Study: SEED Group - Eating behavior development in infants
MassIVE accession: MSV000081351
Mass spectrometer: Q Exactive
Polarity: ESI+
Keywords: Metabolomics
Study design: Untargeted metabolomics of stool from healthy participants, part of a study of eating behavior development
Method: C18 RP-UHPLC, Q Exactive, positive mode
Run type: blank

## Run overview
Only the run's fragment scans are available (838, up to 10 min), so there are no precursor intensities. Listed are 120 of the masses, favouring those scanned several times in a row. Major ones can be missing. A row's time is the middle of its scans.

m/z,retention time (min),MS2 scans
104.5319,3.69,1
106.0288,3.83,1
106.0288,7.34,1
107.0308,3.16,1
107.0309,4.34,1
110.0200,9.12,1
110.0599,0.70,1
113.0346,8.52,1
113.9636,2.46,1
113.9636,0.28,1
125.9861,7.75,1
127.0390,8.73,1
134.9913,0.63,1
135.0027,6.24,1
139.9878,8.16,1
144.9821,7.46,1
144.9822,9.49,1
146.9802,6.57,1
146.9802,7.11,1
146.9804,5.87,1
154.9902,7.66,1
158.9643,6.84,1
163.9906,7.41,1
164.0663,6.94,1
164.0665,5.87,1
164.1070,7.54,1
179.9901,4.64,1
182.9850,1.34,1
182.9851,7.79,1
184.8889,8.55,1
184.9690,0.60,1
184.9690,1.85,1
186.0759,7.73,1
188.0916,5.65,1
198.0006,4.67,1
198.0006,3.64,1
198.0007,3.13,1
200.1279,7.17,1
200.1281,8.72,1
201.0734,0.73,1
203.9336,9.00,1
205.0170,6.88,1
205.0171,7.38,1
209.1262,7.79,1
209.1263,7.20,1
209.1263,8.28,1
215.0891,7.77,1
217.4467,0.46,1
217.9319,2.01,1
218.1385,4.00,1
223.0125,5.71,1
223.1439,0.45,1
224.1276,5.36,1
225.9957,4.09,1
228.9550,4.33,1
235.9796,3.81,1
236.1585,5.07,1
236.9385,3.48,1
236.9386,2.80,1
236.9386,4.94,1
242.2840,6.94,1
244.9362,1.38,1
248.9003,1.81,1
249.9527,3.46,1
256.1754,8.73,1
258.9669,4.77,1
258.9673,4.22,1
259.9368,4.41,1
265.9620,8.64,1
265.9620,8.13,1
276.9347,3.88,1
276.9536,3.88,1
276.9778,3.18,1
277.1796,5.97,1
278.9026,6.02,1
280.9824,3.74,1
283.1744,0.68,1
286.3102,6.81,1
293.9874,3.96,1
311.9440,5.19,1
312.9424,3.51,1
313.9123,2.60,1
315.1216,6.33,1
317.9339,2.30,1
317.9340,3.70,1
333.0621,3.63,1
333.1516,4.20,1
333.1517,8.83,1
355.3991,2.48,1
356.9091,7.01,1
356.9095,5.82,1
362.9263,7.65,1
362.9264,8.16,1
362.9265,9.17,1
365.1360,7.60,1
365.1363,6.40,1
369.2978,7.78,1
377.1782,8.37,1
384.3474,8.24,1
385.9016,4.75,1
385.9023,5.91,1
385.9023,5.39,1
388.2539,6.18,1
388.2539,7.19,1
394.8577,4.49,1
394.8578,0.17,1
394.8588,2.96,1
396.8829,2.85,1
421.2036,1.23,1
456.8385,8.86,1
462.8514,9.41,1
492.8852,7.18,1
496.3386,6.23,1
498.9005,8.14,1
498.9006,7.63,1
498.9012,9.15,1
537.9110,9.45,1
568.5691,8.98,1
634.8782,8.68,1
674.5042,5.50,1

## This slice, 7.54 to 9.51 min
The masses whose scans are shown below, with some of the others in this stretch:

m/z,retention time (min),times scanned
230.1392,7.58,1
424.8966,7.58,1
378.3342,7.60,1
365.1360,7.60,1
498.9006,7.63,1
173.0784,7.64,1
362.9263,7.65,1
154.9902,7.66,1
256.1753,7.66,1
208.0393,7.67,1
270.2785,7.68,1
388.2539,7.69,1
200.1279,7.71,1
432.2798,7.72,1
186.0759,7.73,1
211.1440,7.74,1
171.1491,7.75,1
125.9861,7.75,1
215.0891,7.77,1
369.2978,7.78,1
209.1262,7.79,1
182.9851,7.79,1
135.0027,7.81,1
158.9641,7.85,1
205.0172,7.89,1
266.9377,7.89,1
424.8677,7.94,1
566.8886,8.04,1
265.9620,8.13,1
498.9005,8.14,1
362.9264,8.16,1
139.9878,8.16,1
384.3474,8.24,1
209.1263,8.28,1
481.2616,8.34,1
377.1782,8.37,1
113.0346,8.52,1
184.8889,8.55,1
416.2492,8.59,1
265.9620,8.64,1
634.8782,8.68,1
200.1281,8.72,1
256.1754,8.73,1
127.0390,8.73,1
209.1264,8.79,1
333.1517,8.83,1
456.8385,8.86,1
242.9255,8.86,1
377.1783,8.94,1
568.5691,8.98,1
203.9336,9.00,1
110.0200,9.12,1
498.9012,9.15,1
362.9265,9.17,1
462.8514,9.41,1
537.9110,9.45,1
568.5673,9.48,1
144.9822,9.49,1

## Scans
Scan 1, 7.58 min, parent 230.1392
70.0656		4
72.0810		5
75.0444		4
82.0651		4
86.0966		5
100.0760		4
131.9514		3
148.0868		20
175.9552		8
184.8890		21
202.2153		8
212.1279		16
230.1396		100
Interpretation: Ion formula probably C11H20NO4+. A better scan would help confirm this.

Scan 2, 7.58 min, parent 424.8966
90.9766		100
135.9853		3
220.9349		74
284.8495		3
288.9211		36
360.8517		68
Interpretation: Reads as inorganic or metal-containing ion. (p = 0.80)

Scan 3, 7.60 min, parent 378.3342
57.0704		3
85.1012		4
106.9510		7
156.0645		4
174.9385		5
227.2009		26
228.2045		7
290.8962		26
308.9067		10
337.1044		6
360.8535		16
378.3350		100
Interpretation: Fragments with one fitting formula: 85.1012 C6H13+, 57.0704 C4H9+.

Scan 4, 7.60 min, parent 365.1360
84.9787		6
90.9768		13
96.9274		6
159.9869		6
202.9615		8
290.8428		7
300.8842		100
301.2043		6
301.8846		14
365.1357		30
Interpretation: Ion formula C20H22NaO5+; adduct and structure open. Another ion of the same compound would help confirm this. Much of the strong signal is not assigned to this ion.

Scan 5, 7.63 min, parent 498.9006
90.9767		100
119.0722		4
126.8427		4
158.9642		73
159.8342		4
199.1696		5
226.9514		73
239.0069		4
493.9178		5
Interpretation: Reads as salt cluster ion. (p = 0.96)

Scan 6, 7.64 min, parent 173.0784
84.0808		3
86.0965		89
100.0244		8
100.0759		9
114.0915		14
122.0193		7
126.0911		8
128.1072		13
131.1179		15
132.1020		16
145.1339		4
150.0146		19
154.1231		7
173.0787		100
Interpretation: Fragments with one fitting formula: 100.0759 C5H10NO+.

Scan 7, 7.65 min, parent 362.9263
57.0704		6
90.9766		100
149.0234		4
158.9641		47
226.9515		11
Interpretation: Reads as salt cluster ion. (p = 0.94)

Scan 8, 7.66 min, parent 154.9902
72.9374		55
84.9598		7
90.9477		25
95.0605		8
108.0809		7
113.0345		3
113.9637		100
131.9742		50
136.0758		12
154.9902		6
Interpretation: Reads as inorganic or metal-containing ion. (p = 0.80)

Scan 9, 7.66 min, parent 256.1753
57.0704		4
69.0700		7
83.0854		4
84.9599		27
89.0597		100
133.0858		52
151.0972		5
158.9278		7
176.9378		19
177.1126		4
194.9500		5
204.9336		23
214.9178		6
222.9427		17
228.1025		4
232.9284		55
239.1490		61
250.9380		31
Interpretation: Tentatively pentaethylene glycol, OCCOCCOCCOCCOCCO (C10H22O6, [M+NH4]+). (p = 0.65).
Ranked candidates for C10H22O6 [M+NH4]+: pentaethylene glycol, OCCOCCOCCOCCOCCO, p=0.65 | something else, p=0.35
Peak formulas, by exact mass: 57.0704 C4H9+ | 69.0700 C5H9+ | 83.0854 C6H11+ | 89.0597 C4H9O2+ | 133.0858 C6H13O3+ | 151.0972 C6H15O4+ | 177.1126 C8H17O4+ | 239.1490 C10H23O6+ loss of NH3

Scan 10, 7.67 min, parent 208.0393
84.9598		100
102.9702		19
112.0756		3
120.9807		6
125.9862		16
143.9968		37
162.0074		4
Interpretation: Reads as calcium adduct ion (CaC7H10N3O2+). (p = 0.80)

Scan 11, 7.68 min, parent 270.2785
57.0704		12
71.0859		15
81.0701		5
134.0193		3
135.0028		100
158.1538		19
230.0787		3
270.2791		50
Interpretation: Ion C17H36NO+, likely [M+H]+ of C17H35NO; structure open. Much of the strong signal is not assigned to this ion.

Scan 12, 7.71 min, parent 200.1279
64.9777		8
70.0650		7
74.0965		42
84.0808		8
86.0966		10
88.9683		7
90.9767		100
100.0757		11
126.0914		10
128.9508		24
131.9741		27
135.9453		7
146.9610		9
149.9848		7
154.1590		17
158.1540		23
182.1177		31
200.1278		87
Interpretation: Ion formula C10H18NO3+; adduct and structure open.

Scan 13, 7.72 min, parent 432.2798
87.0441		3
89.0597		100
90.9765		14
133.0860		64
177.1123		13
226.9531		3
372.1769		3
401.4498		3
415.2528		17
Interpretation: [M+NH4]+ of C18H38O10, probably Nonaethylene glycol, OCCOCCOCCOCCOCCOCCOCCOCCOCCO. (p = 0.86). Likely class: Organooxygen compounds.
Ranked candidates for C18H38O10 [M+NH4]+: Nonaethylene glycol, OCCOCCOCCOCCOCCOCCOCCOCCOCCO, p=0.86 | something else, p=0.14
Peak formulas, by exact mass: 89.0597 C4H9O2+ from *CCOCCO | 133.0860 C6H13O3+ from *CCOCCOCCO | 177.1123 C8H17O4+ from *CCOCCOCCOCCO | 415.2528 C18H39O10+ loss of NH3

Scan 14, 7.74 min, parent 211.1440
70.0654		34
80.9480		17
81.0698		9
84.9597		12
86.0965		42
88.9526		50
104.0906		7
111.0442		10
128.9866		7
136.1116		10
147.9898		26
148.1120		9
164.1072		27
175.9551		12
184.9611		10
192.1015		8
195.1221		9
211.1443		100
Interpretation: Ion formula C11H19N2O2+; adduct and structure open.

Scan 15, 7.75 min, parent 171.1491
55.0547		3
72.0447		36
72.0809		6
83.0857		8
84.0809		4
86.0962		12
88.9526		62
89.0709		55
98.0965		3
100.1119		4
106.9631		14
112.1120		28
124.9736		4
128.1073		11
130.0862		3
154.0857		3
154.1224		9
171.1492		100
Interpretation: Tentatively 3-Cyclohexyl-1,1-dimethylurea, CN(C)C(=O)NC1CCCCC1 (C9H18N2O, [M+H]+). (p = 0.53).
Ranked candidates for C9H18N2O [M+H]+: 3-Cyclohexyl-1,1-dimethylurea, CN(C)C(=O)NC1CCCCC1, p=0.53 | something else, p=0.47
Peak formulas, by exact mass: 55.0547 C4H7+ | 72.0447 C3H6NO+ loss of C6H13N | 72.0809 C4H10N+ loss of C5H9NO | 83.0857 C6H11+ loss of C3H8N2O | 84.0809 C5H10N+ loss of C4H9NO | 86.0962 C5H12N+ loss of C4H7NO | 89.0709 C3H9N2O+ loss of C6H10 | 98.0965 C6H12N+ loss of C3H7NO | 100.1119 C6H14N+ loss of C3H5NO | 112.1120 C7H14N+ loss of C2H5NO | 128.1073 C7H14NO+ loss of C2H5N | 154.1224 C9H16NO+ loss of NH3 | 171.1492 precursor

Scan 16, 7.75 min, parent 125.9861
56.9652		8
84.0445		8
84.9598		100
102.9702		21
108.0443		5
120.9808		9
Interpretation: Reads as calcium adduct ion (CaC3H4NO2+). (p = 0.65)

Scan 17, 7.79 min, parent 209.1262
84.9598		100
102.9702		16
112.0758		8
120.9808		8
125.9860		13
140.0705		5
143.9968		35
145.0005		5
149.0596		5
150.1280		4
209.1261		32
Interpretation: Ion formula probably C9H18N2NaO2+. Another ion of the same compound would help confirm this. Much of the strong signal is not assigned to this ion.

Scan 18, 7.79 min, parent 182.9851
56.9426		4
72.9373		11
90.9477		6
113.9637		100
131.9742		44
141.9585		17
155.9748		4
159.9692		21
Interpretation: Reads as inorganic or metal-containing ion. (p = 0.80)

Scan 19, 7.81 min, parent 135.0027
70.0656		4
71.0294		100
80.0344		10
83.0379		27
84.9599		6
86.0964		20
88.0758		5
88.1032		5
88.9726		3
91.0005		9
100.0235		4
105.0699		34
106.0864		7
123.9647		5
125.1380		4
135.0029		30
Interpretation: No annotation.

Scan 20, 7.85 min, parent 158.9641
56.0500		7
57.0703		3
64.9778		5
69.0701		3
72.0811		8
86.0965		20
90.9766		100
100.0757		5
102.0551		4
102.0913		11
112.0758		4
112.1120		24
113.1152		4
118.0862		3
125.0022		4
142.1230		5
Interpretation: Reads as salt cluster ion. A better scan would help confirm this. (p = 0.76)

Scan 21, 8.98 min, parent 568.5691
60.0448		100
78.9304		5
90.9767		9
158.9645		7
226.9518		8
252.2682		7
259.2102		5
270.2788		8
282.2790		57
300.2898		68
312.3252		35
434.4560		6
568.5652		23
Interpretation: Ion formula probably C36H74NO3+. (p = 0.67).
Peak formulas, by exact mass: 60.0448 C2H6NO+ | 252.2682 C17H34N+ | 270.2788 C17H36NO+ | 282.2790 C18H36NO+ | 300.2898 C18H38NO2+ | 312.3252 C20H42NO+ | 568.5652 precursor

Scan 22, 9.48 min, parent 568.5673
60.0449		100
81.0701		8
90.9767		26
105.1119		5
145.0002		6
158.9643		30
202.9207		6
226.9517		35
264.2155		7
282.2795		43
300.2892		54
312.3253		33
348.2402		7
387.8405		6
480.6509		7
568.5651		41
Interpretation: Formula candidates: C36H74NO3+, score 0.68. The first would be C36H73NO3 as [M+H]+. Under C36H74NO3+: assigned ions: 312.3253 C20H42NO+, 300.2892 C18H38NO2+, 282.2795 C18H36NO+, 81.0701 C6H9+, 60.0449 C2H6NO+.

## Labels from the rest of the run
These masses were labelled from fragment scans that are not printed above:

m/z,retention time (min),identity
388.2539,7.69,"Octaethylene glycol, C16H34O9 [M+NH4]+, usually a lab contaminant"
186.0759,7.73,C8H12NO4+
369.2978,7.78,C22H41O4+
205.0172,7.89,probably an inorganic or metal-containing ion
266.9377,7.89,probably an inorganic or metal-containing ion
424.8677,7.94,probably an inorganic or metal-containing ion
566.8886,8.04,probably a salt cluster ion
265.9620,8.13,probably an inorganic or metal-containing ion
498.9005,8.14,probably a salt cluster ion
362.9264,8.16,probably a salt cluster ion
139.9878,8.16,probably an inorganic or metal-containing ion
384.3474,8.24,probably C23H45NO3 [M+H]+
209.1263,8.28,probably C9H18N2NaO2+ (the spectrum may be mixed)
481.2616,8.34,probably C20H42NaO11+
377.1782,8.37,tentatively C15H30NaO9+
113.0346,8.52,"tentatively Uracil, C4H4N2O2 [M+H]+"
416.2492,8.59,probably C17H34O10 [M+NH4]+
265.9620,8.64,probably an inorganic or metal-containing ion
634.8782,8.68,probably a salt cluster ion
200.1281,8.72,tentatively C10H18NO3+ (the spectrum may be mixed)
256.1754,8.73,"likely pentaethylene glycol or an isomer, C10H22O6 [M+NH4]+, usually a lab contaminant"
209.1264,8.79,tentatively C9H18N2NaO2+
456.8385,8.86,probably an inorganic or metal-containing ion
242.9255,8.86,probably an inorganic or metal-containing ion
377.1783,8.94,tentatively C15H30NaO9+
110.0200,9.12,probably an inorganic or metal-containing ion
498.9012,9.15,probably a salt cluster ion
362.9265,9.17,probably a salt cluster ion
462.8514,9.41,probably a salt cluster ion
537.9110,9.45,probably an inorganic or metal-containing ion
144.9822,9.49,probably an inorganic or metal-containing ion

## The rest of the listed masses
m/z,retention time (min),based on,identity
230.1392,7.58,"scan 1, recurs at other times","tentatively C11H20NO4+ (perhaps background, or a peak's tail)"
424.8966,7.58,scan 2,probably an inorganic or metal-containing ion
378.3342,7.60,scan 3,unlabelled
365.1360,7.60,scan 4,probably C20H22NaO5+ (the spectrum may be mixed)
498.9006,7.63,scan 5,probably a salt cluster ion
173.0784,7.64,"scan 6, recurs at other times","unlabelled (perhaps background, or a peak's tail)"
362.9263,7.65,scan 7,probably a salt cluster ion
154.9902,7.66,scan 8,probably an inorganic or metal-containing ion
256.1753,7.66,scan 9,"tentatively pentaethylene glycol, C10H22O6 [M+NH4]+, usually a lab contaminant"
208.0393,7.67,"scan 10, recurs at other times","probably a calcium adduct ion (perhaps background, or a peak's tail)"
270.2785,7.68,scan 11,probably C17H35NO [M+H]+ (the spectrum may be mixed)
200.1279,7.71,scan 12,probably C10H18NO3+
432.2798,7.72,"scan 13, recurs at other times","likely Nonaethylene glycol, C18H38O10 [M+NH4]+, usually a lab contaminant (perhaps background, or a peak's tail)"
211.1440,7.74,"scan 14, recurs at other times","probably C11H19N2O2+ (perhaps background, or a peak's tail)"
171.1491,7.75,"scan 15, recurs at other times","tentatively 3-Cyclohexyl-1,1-dimethylurea, C9H18N2O [M+H]+ (perhaps background, or a peak's tail)"
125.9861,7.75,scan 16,probably a calcium adduct ion
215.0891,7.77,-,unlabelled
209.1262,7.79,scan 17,tentatively C9H18N2NaO2+ (the spectrum may be mixed)
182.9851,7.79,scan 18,probably an inorganic or metal-containing ion
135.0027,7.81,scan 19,unlabelled
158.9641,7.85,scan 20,probably a salt cluster ion
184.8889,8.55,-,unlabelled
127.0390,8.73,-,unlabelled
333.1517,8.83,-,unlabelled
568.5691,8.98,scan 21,tentatively C36H74NO3+
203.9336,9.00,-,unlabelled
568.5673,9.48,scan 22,unlabelled